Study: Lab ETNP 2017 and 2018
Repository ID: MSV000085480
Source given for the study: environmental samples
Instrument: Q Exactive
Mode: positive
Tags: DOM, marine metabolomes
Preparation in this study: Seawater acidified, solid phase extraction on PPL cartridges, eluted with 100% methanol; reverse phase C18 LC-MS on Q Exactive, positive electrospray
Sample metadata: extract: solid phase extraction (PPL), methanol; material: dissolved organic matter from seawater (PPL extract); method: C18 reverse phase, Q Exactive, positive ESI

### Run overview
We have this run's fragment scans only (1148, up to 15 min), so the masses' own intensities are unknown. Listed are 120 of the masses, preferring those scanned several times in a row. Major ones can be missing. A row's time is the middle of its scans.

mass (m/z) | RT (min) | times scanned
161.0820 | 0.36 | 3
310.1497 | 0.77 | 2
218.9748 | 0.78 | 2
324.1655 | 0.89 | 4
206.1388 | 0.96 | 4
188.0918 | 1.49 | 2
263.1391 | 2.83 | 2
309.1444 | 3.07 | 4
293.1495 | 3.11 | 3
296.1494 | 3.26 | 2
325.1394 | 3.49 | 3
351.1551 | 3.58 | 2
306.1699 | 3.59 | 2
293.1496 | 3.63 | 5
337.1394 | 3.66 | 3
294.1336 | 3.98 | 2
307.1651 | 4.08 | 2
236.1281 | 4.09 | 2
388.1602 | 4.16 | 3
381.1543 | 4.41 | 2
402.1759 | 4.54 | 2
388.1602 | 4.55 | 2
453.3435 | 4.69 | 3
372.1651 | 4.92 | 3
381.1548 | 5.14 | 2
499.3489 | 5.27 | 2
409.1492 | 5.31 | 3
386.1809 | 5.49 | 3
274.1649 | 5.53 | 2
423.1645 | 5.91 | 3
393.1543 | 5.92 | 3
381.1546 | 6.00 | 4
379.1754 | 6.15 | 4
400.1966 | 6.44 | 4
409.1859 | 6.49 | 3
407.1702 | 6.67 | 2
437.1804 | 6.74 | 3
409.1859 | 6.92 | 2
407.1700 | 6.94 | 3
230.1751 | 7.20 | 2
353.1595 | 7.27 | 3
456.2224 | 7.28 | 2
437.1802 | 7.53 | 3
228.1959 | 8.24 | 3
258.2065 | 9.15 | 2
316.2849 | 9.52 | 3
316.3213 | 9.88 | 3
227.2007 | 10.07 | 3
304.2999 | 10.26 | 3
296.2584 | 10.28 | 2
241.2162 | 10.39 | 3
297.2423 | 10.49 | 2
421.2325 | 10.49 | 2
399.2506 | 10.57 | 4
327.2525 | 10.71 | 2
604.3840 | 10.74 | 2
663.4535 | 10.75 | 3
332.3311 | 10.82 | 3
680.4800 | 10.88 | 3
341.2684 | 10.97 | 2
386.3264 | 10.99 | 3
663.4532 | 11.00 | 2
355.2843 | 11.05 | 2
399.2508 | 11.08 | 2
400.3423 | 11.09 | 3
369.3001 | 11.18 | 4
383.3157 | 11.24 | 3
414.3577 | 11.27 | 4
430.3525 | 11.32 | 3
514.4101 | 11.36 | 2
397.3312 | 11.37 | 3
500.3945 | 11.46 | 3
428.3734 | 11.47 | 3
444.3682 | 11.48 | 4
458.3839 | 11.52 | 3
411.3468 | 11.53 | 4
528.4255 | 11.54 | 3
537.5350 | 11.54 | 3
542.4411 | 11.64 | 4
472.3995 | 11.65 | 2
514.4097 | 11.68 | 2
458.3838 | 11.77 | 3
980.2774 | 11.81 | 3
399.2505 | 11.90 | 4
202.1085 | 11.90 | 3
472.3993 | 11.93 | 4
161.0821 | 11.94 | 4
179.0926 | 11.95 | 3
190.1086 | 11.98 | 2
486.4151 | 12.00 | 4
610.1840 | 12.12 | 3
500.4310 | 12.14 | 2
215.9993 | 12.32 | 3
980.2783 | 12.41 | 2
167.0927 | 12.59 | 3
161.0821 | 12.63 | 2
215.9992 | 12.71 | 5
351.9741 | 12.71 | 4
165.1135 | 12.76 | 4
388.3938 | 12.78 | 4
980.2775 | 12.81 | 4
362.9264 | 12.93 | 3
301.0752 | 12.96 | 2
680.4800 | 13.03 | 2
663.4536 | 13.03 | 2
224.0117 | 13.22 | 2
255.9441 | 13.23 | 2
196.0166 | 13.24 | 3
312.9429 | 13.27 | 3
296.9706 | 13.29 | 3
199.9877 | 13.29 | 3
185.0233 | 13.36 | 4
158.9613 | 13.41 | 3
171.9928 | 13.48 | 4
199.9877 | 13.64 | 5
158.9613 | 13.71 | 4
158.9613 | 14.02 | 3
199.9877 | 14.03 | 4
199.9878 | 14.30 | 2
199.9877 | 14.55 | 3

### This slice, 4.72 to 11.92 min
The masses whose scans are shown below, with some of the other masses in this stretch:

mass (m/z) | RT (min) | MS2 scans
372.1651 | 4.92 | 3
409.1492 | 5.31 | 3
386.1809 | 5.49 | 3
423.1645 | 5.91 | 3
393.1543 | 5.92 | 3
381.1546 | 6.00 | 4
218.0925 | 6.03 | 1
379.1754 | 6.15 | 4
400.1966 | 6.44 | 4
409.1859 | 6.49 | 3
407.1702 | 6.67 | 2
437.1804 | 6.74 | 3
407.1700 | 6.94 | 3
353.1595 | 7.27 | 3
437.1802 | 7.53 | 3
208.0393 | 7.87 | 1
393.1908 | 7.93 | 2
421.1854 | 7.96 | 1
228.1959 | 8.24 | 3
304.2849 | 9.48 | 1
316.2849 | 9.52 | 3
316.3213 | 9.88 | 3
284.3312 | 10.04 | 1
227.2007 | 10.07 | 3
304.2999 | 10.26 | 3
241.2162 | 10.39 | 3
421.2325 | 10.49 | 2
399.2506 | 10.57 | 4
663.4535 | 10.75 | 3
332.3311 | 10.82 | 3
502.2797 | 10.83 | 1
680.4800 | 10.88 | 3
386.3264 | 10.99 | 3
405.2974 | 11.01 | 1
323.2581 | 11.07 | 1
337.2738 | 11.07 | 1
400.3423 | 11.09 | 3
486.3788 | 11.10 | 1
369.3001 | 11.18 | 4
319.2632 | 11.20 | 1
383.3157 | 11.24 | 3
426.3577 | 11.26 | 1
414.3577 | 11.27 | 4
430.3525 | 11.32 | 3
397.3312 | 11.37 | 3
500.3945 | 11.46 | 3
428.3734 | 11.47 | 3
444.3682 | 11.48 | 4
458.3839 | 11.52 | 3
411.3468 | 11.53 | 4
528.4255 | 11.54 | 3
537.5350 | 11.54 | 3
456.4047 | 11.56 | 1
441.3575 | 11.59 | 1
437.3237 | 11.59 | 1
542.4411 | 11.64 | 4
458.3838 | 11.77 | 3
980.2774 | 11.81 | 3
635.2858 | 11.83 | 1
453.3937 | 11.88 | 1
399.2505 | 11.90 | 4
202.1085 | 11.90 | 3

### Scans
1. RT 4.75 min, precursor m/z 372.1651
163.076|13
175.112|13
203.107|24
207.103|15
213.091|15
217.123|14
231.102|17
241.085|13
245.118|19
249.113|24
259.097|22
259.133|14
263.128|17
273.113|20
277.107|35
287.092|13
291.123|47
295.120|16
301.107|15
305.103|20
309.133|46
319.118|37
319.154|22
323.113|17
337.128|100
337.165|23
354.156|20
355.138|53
The ion is C17H26NO8+. Confidence 1.00.
Fragment ions: 355.138 = C17H23O8+; 354.156 = C17H24NO7+; 337.128 = C17H21O7+; 323.113 = C16H19O7+; 319.118 = C17H19O6+; 309.133 = C16H21O6+; 305.103 = C16H17O6+; 301.107 = C17H17O5+; 291.123 = C16H19O5+; 287.092 = C16H15O5+; 277.107 = C15H17O5+; 273.113 = C16H17O4+; 263.128 = C15H19O4+; 259.133 = C16H19O3+; 259.097 = C15H15O4+; 249.113 = C14H17O4+; 245.118 = C15H17O3+; 241.085 = C15H13O3+; 231.102 = C14H15O3+; 217.123 = C14H17O2+; 213.091 = C14H13O2+; 203.107 = C13H15O2+; 175.112 = C12H15O+; 163.076 = C10H11O2+

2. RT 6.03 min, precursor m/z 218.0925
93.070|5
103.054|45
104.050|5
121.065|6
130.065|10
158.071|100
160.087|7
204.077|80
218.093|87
Ion C11H12N3O2+, likely [M+H]+ of C11H11N3O2; structure open. Confidence 0.96. Class: Diazanaphthalenes.
Fragment ions: 218.093 = C11H12N3O2+ precursor; 204.077 = C10H10N3O2+; 160.087 = C9H10N3+; 158.071 = C9H8N3+; 130.065 = C9H8N+; 121.065 = C8H9O+; 104.050 = C7H6N+; 103.054 = C8H7+; 93.070 = C7H9+
Structure candidates for C11H11N3O2 [M+H]+, most likely first: 0.14 COC(=O)c1nnc2cc(C)c(C)cc2n1 (in silico); 0.86 not listed

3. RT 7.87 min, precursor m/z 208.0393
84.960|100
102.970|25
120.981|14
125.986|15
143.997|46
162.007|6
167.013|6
Reads as calcium adduct ion (CaC7H10N3O2+). Confidence 0.80.

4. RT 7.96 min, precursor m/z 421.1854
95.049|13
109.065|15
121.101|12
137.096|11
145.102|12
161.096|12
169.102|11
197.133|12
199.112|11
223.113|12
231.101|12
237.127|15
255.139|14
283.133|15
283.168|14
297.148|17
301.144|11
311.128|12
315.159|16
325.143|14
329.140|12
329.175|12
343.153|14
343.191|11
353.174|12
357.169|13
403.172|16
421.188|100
Ion C22H29O8+, likely [M+H]+ of C22H28O8; structure open. Confidence 0.84.
Fragment ions: 421.188 = C22H29O8+ precursor; 357.169 = C21H25O5+; 343.191 = C21H27O4+; 343.153 = C20H23O5+; 329.175 = C20H25O4+; 329.140 = C19H21O5+; 325.143 = C20H21O4+; 315.159 = C19H23O4+; 311.128 = C19H19O4+; 301.144 = C18H21O4+; 297.148 = C19H21O3+; 283.168 = C19H23O2+; 283.133 = C18H19O3+; 255.139 = C17H19O2+; 237.127 = C17H17O+; 231.101 = C14H15O3+; 199.112 = C14H15O+; 197.133 = C15H17+; 169.102 = C13H13+; 161.096 = C11H13O+; 145.102 = C11H13+; 137.096 = C9H13O+; 121.101 = C9H13+; 109.065 = C7H9O+; 95.049 = C6H7O+
Structure candidates for C22H28O8 [M+H]+, most likely first: 0.06 COC(=O)C(CC=O)C1(C)CCC2C(=O)OC(c3ccoc3)CC2(C)C1C(=O)OC; 0.04 COC(=O)C1(C(=O)OC)CCCC2(C=O)C3CC4(O)OC(=O)C=C4C(C)C3CCC12; 0.90 not listed

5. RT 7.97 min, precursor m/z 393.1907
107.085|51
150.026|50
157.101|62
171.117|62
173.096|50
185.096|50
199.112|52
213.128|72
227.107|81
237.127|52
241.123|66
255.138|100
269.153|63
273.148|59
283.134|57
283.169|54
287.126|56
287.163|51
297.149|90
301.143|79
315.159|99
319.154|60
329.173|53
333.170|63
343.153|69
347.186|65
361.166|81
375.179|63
Ion C21H29O7+, likely [M+H]+ of C21H28O7; structure open. Confidence 0.84.
Fragment ions: 375.179 = C21H27O6+; 347.186 = C20H27O5+; 343.153 = C20H23O5+; 333.170 = C19H25O5+; 319.154 = C18H23O5+; 315.159 = C19H23O4+; 301.143 = C18H21O4+; 297.149 = C19H21O3+; 283.169 = C19H23O2+; 273.148 = C17H21O3+; 269.153 = C18H21O2+; 255.138 = C17H19O2+; 241.123 = C16H17O2+; 227.107 = C15H15O2+; 213.128 = C15H17O+; 199.112 = C14H15O+; 185.096 = C13H13O+; 173.096 = C12H13O+; 171.117 = C13H15+; 157.101 = C12H13+; 107.085 = C8H11+

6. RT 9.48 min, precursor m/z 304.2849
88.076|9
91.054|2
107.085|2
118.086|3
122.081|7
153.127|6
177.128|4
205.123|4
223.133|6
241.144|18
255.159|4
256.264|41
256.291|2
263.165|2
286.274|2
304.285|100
The ion is C17H38NO3+. Confidence 0.95.
Fragment ions: 304.285 = C17H38NO3+ precursor; 286.274 = C17H36NO2+; 256.264 = C16H34NO+; 153.127 = C10H17O+; 122.081 = C4H12NO3+; 118.086 = C5H12NO2+; 107.085 = C8H11+; 91.054 = C7H7+; 88.076 = C4H10NO+
Structure candidates for C17H37NO3 [M+H]+, most likely first: 0.39 N,N-bis(2-hydroxyethyl)tridecan-1-amine oxide, CCCCCCCCCCCCC[N+]([O-])(CCO)CCO; 0.61 not listed

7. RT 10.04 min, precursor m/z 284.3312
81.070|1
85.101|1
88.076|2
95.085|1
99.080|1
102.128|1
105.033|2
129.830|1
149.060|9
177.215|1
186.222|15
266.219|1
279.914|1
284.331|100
The ion is C19H42N+. Confidence 1.00.
Fragment ions: 284.331 = C19H42N+ precursor; 186.222 = C12H28N+; 102.128 = C6H16N+; 85.101 = C6H13+

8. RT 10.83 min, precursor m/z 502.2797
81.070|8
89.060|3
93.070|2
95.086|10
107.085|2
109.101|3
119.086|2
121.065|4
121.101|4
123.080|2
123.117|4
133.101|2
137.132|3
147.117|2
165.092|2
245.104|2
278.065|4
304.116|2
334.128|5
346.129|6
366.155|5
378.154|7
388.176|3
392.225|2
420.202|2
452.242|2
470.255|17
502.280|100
The ion is C28H40NO7+. Confidence 0.95.
Fragment ions: 502.280 = C28H40NO7+ precursor; 470.255 = C27H36NO6+; 452.242 = C27H34NO5+; 420.202 = C22H30NO7+; 388.176 = C21H26NO6+; 378.154 = C19H24NO7+; 366.155 = C18H24NO7+; 346.129 = C18H20NO6+; 334.128 = C17H20NO6+; 245.104 = C14H15NO3+•; 165.092 = C10H13O2+; 147.117 = C11H15+; 137.132 = C10H17+; 133.101 = C10H13+; 123.117 = C9H15+; 123.080 = C8H11O+; 121.101 = C9H13+; 121.065 = C8H9O+; 119.086 = C9H11+; 109.101 = C8H13+; 107.085 = C8H11+; 95.086 = C7H11+; 93.070 = C7H9+; 81.070 = C6H9+

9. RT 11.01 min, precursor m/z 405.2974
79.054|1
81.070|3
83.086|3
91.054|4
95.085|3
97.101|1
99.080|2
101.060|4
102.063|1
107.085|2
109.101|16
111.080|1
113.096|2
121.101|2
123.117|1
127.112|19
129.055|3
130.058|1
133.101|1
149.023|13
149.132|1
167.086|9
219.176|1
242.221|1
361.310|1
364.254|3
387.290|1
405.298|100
The ion is C23H42NaO4+. This ion alone may not settle the call. Confidence 0.95.
Fragment ions: 405.298 = C23H42NaO4+ precursor; 149.132 = C11H17+; 133.101 = C10H13+; 129.055 = C6H9O3+; 127.112 = C8H15O+; 123.117 = C9H15+; 121.101 = C9H13+; 113.096 = C7H13O+; 111.080 = C7H11O+; 109.101 = C8H13+; 107.085 = C8H11+; 101.060 = C5H9O2+; 99.080 = C6H11O+; 97.101 = C7H13+; 95.085 = C7H11+; 91.054 = C7H7+; 83.086 = C6H11+; 81.070 = C6H9+; 79.054 = C6H7+

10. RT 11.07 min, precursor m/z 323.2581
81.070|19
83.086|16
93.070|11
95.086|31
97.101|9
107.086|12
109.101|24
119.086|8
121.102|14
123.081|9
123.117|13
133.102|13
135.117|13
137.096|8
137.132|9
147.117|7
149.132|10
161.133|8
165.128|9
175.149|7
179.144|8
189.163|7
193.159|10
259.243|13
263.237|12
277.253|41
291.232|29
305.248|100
Ion C20H35O3+, likely [M+H]+ of C20H34O3; structure open. Confidence 0.84.
Fragment ions: 305.248 = C20H33O2+; 291.232 = C19H31O2+; 277.253 = C19H33O+; 263.237 = C18H31O+; 193.159 = C13H21O+; 189.163 = C14H21+; 179.144 = C12H19O+; 175.149 = C13H19+; 165.128 = C11H17O+; 161.133 = C12H17+; 149.132 = C11H17+; 147.117 = C11H15+; 137.132 = C10H17+; 137.096 = C9H13O+; 135.117 = C10H15+; 133.102 = C10H13+; 123.117 = C9H15+; 123.081 = C8H11O+; 121.102 = C9H13+; 119.086 = C9H11+; 109.101 = C8H13+; 107.086 = C8H11+; 97.101 = C7H13+; 95.086 = C7H11+; 93.070 = C7H9+; 83.086 = C6H11+; 81.070 = C6H9+

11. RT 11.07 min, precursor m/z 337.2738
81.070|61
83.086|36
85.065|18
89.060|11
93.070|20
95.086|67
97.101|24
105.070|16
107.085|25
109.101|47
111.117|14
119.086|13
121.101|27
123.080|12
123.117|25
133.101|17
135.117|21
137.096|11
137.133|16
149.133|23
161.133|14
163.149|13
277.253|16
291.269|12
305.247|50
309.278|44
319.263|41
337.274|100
The ion is C21H37O3+. Confidence 1.00.
Fragment ions: 337.274 = C21H37O3+ precursor; 319.263 = C21H35O2+; 309.278 = C20H37O2+; 305.247 = C20H33O2+; 291.269 = C20H35O+; 277.253 = C19H33O+; 163.149 = C12H19+; 161.133 = C12H17+; 149.133 = C11H17+; 137.133 = C10H17+; 137.096 = C9H13O+; 135.117 = C10H15+; 133.101 = C10H13+; 123.117 = C9H15+; 123.080 = C8H11O+; 121.101 = C9H13+; 119.086 = C9H11+; 111.117 = C8H15+; 109.101 = C8H13+; 107.085 = C8H11+; 105.070 = C8H9+; 97.101 = C7H13+; 95.086 = C7H11+; 93.070 = C7H9+; 85.065 = C5H9O+; 83.086 = C6H11+; 81.070 = C6H9+

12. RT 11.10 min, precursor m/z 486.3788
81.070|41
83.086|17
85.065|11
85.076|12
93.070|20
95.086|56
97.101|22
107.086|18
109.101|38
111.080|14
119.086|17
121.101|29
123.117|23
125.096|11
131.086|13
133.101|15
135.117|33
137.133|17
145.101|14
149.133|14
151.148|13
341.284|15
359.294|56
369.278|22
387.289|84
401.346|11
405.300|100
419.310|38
Ion C27H52NO6+, likely [M+NH4]+ of C27H48O6; structure open. Confidence 0.98.
Fragment ions: 405.300 = C25H41O4+; 387.289 = C25H39O3+; 369.278 = C25H37O2+; 359.294 = C24H39O2+; 341.284 = C24H37O+; 151.148 = C11H19+; 149.133 = C11H17+; 145.101 = C11H13+; 137.133 = C10H17+; 135.117 = C10H15+; 133.101 = C10H13+; 131.086 = C10H11+; 125.096 = C8H13O+; 123.117 = C9H15+; 121.101 = C9H13+; 119.086 = C9H11+; 111.080 = C7H11O+; 109.101 = C8H13+; 107.086 = C8H11+; 97.101 = C7H13+; 95.086 = C7H11+; 93.070 = C7H9+; 85.065 = C5H9O+; 83.086 = C6H11+; 81.070 = C6H9+

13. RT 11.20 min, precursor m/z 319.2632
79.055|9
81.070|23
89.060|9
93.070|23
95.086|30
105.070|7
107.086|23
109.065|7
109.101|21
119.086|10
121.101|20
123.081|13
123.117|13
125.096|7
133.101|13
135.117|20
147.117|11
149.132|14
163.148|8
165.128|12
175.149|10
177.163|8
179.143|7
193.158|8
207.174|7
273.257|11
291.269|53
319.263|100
The ion is C21H35O2+. Confidence 1.00.
Fragment ions: 319.263 = C21H35O2+ precursor; 291.269 = C20H35O+; 273.257 = C20H33+; 207.174 = C14H23O+; 193.158 = C13H21O+; 179.143 = C12H19O+; 177.163 = C13H21+; 175.149 = C13H19+; 165.128 = C11H17O+; 163.148 = C12H19+; 149.132 = C11H17+; 147.117 = C11H15+; 135.117 = C10H15+; 133.101 = C10H13+; 125.096 = C8H13O+; 123.117 = C9H15+; 123.081 = C8H11O+; 121.101 = C9H13+; 119.086 = C9H11+; 109.101 = C8H13+; 109.065 = C7H9O+; 107.086 = C8H11+; 105.070 = C8H9+; 95.086 = C7H11+; 93.070 = C7H9+; 81.070 = C6H9+; 79.055 = C6H7+

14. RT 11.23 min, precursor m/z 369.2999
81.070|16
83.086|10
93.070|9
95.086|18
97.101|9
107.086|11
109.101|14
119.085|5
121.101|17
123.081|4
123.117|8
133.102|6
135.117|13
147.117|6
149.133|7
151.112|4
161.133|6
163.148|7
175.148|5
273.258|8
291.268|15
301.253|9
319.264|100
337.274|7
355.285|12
The ion is C22H41O4+. Confidence 1.00.
Fragment ions: 355.285 = C21H39O4+; 337.274 = C21H37O3+; 319.264 = C21H35O2+; 301.253 = C21H33O+; 291.268 = C20H35O+; 273.258 = C20H33+; 175.148 = C13H19+; 163.148 = C12H19+; 161.133 = C12H17+; 151.112 = C10H15O+; 149.133 = C11H17+; 147.117 = C11H15+; 135.117 = C10H15+; 133.102 = C10H13+; 123.117 = C9H15+; 123.081 = C8H11O+; 121.101 = C9H13+; 119.085 = C9H11+; 109.101 = C8H13+; 107.086 = C8H11+; 97.101 = C7H13+; 95.086 = C7H11+; 93.070 = C7H9+; 83.086 = C6H11+; 81.070 = C6H9+

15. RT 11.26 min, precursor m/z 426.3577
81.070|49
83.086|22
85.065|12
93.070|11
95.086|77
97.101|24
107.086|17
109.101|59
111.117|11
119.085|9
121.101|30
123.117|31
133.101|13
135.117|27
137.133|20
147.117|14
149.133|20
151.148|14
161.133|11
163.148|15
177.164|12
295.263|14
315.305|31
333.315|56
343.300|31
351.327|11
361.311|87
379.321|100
The ion is C25H48NO4+. Confidence 0.99.
Fragment ions: 379.321 = C24H43O3+; 361.311 = C24H41O2+; 351.327 = C23H43O2+; 343.300 = C24H39O+; 333.315 = C23H41O+; 315.305 = C23H39+; 295.263 = C19H35O2+; 177.164 = C13H21+; 163.148 = C12H19+; 161.133 = C12H17+; 151.148 = C11H19+; 149.133 = C11H17+; 147.117 = C11H15+; 137.133 = C10H17+; 135.117 = C10H15+; 133.101 = C10H13+; 123.117 = C9H15+; 121.101 = C9H13+; 119.085 = C9H11+; 111.117 = C8H15+; 109.101 = C8H13+; 107.086 = C8H11+; 97.101 = C7H13+; 95.086 = C7H11+; 93.070 = C7H9+; 85.065 = C5H9O+; 83.086 = C6H11+; 81.070 = C6H9+

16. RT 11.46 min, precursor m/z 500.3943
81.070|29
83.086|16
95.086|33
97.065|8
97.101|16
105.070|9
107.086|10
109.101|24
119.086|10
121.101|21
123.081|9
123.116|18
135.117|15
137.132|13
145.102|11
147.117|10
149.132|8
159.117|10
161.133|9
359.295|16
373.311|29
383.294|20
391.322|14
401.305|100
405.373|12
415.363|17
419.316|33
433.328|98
Ion C28H54NO6+, likely [M+NH4]+ of C28H50O6; structure open. Confidence 0.97.
Fragment ions: 419.316 = C26H43O4+; 405.373 = C27H49O2+; 401.305 = C26H41O3+; 391.322 = C25H43O3+; 383.294 = C26H39O2+; 373.311 = C25H41O2+; 161.133 = C12H17+; 159.117 = C12H15+; 149.132 = C11H17+; 147.117 = C11H15+; 145.102 = C11H13+; 137.132 = C10H17+; 135.117 = C10H15+; 123.116 = C9H15+; 123.081 = C8H11O+; 121.101 = C9H13+; 119.086 = C9H11+; 109.101 = C8H13+; 107.086 = C8H11+; 105.070 = C8H9+; 97.101 = C7H13+; 97.065 = C6H9O+; 95.086 = C7H11+; 83.086 = C6H11+; 81.070 = C6H9+

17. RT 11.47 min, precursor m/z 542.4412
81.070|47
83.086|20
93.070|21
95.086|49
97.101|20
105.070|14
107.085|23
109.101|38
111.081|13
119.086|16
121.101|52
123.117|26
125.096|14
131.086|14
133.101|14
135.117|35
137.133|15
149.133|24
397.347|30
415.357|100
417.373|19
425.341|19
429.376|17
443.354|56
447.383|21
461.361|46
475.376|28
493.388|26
Ion C31H60NO6+, likely [M+NH4]+ of C31H56O6; structure open. Confidence 0.99.
Fragment ions: 493.388 = C30H53O5+; 447.383 = C29H51O3+; 443.354 = C29H47O3+; 425.341 = C29H45O2+; 417.373 = C28H49O2+; 415.357 = C28H47O2+; 397.347 = C28H45O+; 149.133 = C11H17+; 137.133 = C10H17+; 135.117 = C10H15+; 133.101 = C10H13+; 131.086 = C10H11+; 125.096 = C8H13O+; 123.117 = C9H15+; 121.101 = C9H13+; 119.086 = C9H11+; 111.081 = C7H11O+; 109.101 = C8H13+; 107.085 = C8H11+; 105.070 = C8H9+; 97.101 = C7H13+; 95.086 = C7H11+; 93.070 = C7H9+; 83.086 = C6H11+; 81.070 = C6H9+

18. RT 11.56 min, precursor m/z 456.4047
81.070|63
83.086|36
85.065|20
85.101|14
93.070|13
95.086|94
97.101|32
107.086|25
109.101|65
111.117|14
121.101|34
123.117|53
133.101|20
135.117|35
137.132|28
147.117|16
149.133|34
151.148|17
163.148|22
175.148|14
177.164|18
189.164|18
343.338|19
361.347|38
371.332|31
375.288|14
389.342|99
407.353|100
The ion is C27H54NO4+. Confidence 1.00.
Fragment ions: 407.353 = C26H47O3+; 389.342 = C26H45O2+; 371.332 = C26H43O+; 361.347 = C25H45O+; 189.164 = C14H21+; 177.164 = C13H21+; 175.148 = C13H19+; 163.148 = C12H19+; 151.148 = C11H19+; 149.133 = C11H17+; 147.117 = C11H15+; 137.132 = C10H17+; 135.117 = C10H15+; 133.101 = C10H13+; 123.117 = C9H15+; 121.101 = C9H13+; 111.117 = C8H15+; 109.101 = C8H13+; 107.086 = C8H11+; 97.101 = C7H13+; 95.086 = C7H11+; 93.070 = C7H9+; 85.101 = C6H13+; 85.065 = C5H9O+; 83.086 = C6H11+; 81.070 = C6H9+

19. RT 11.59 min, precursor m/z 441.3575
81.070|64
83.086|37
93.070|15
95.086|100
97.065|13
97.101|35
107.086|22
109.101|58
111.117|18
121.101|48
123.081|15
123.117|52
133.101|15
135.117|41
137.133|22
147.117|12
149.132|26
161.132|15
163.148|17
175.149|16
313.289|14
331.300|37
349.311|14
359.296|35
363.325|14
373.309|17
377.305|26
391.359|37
Ion C26H49O5+, likely [M+H]+ of C26H48O5; structure open. Confidence 0.91.
Fragment ions: 377.305 = C24H41O3+; 363.325 = C24H43O2+; 349.311 = C23H41O2+; 331.300 = C23H39O+; 313.289 = C23H37+; 175.149 = C13H19+; 163.148 = C12H19+; 161.132 = C12H17+; 149.132 = C11H17+; 147.117 = C11H15+; 137.133 = C10H17+; 135.117 = C10H15+; 133.101 = C10H13+; 123.117 = C9H15+; 123.081 = C8H11O+; 121.101 = C9H13+; 111.117 = C8H15+; 109.101 = C8H13+; 107.086 = C8H11+; 97.101 = C7H13+; 97.065 = C6H9O+; 95.086 = C7H11+; 93.070 = C7H9+; 83.086 = C6H11+; 81.070 = C6H9+

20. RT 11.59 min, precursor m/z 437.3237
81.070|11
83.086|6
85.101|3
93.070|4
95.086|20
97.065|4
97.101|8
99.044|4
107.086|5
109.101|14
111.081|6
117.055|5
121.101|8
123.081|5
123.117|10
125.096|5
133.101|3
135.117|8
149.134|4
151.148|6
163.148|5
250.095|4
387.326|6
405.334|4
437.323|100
Ion C24H46NaO5+, likely [M+Na]+ of C24H46O5; structure open. Confidence 0.91. Class: Fatty Acyls. This ion alone may not settle the call.
Fragment ions: 437.323 = C24H46NaO5+ precursor; 163.148 = C12H19+; 151.148 = C11H19+; 135.117 = C10H15+; 133.101 = C10H13+; 125.096 = C8H13O+; 123.117 = C9H15+; 123.081 = C8H11O+; 121.101 = C9H13+; 117.055 = C5H9O3+; 111.081 = C7H11O+; 109.101 = C8H13+; 107.086 = C8H11+; 99.044 = C5H7O2+; 97.101 = C7H13+; 97.065 = C6H9O+; 95.086 = C7H11+; 93.070 = C7H9+; 85.101 = C6H13+; 83.086 = C6H11+; 81.070 = C6H9+

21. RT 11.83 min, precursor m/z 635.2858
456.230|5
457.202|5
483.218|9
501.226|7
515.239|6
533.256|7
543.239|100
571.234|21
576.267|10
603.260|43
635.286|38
Ion C37H39N4O6+, likely [M+H]+ of C37H38N4O6; structure open. Confidence 0.98.
Fragment ions: 635.286 = C37H39N4O6+ precursor; 603.260 = C36H35N4O5+; 571.234 = C35H31N4O4+; 543.239 = C34H31N4O3+; 533.256 = C33H33N4O3+
Structure candidates for C37H38N4O6 [M+H]+, most likely first: 0.27 C=Cc1c(C)c2cc3[nH]c(cc4nc(c(CC(=O)OC)c5nc(cc1[nH]2)C(C)=C5C(=O)OC)C(CCC(=O)OC)=C4C)c(C)c3C=C; 0.73 not listed

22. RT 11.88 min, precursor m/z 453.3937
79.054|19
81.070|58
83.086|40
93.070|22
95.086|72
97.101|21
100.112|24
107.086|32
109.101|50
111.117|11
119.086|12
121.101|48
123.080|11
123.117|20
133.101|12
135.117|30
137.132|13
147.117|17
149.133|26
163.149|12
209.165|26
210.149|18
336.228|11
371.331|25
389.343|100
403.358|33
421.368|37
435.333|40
Ion C28H53O4+, likely [M+H]+ of C28H52O4; structure open. Confidence 0.97.
Fragment ions: 421.368 = C27H49O3+; 403.358 = C27H47O2+; 389.343 = C26H45O2+; 371.331 = C26H43O+; 163.149 = C12H19+; 149.133 = C11H17+; 147.117 = C11H15+; 137.132 = C10H17+; 135.117 = C10H15+; 133.101 = C10H13+; 123.117 = C9H15+; 123.080 = C8H11O+; 121.101 = C9H13+; 119.086 = C9H11+; 111.117 = C8H15+; 109.101 = C8H13+; 107.086 = C8H11+; 97.101 = C7H13+; 95.086 = C7H11+; 93.070 = C7H9+; 83.086 = C6H11+; 81.070 = C6H9+; 79.054 = C6H7+
Structure candidates for C28H52O4 [M+H]+, most likely first: 0.45 dimethyl hexacos-13-enedioate, COC(=O)CCCCCCCCCCCC=CCCCCCCCCCCCC(=O)OC; 0.55 not listed

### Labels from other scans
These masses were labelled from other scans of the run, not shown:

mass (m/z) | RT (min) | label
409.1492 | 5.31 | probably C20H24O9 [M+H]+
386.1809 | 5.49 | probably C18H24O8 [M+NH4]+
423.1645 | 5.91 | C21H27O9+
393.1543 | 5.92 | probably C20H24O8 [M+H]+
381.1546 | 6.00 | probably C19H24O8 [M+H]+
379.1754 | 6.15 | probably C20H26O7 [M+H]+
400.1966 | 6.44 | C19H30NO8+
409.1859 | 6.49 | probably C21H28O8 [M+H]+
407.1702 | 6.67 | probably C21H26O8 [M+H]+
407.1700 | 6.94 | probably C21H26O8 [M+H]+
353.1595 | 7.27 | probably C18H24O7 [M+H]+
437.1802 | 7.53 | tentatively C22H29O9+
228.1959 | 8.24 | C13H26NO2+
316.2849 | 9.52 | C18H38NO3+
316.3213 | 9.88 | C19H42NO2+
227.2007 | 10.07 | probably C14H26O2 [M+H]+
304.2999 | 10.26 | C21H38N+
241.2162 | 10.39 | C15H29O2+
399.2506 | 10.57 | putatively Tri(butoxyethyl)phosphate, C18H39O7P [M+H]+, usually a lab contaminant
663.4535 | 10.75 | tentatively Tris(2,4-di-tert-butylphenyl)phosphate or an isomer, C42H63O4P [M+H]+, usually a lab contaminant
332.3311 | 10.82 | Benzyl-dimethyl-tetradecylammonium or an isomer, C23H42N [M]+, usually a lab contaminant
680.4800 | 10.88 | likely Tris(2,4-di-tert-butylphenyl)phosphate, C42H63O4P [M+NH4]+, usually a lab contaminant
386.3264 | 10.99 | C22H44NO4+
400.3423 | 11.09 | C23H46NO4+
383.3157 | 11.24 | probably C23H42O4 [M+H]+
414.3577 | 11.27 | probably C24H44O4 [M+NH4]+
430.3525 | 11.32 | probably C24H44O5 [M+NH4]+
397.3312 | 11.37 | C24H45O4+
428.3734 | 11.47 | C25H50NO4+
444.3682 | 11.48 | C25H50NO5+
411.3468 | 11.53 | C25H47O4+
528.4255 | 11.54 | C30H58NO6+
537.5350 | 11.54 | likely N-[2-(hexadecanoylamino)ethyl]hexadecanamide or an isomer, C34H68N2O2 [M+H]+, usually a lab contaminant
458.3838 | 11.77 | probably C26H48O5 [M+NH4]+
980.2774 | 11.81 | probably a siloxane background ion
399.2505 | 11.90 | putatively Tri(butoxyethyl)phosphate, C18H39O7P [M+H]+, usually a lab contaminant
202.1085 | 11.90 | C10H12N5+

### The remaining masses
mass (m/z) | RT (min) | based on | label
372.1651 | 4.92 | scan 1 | C17H26NO8+
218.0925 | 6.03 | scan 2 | probably C11H11N3O2 [M+H]+
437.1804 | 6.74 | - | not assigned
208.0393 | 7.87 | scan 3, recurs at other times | probably a calcium adduct ion (perhaps background, or a peak's tail)
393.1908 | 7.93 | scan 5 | probably C21H28O7 [M+H]+
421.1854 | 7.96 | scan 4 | probably C22H28O8 [M+H]+
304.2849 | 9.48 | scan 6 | C17H38NO3+
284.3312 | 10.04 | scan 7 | C19H42N+
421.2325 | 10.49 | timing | probably [M+Na]+ of the molecule that gives 399.2506 (putatively Tri(butoxyethyl)phosphate), usually a lab contaminant
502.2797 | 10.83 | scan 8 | C28H40NO7+
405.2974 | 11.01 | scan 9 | probably C23H42NaO4+
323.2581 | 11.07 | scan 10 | probably C20H34O3 [M+H]+
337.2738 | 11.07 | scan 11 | C21H37O3+
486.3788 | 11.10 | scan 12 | probably C27H48O6 [M+NH4]+
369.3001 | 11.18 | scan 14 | C22H41O4+
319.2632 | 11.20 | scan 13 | C21H35O2+
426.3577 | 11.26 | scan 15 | C25H48NO4+
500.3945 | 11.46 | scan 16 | probably C28H50O6 [M+NH4]+
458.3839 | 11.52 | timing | probably [M+NH4]+ of the molecule that gives 441.3575 (C26H48O5)
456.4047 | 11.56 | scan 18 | C27H54NO4+
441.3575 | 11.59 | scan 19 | probably C26H48O5 [M+H]+
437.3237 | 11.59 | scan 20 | probably C24H46O5 [M+Na]+
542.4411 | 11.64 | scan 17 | probably C31H56O6 [M+NH4]+
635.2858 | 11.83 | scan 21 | probably C37H38N4O6 [M+H]+
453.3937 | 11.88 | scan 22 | probably C28H52O4 [M+H]+

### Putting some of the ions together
- At 10.57 min, 2 masses probably come from one molecule, putatively Tri(butoxyethyl)phosphate (C18H39O7P), usually a lab contaminant: 399.2506 [M+H]+ and 421.2325 [M+Na]+.
- At 11.59 min, 2 masses probably come from one molecule, C26H48O5: 441.3575 [M+H]+ and 458.3839 [M+NH4]+.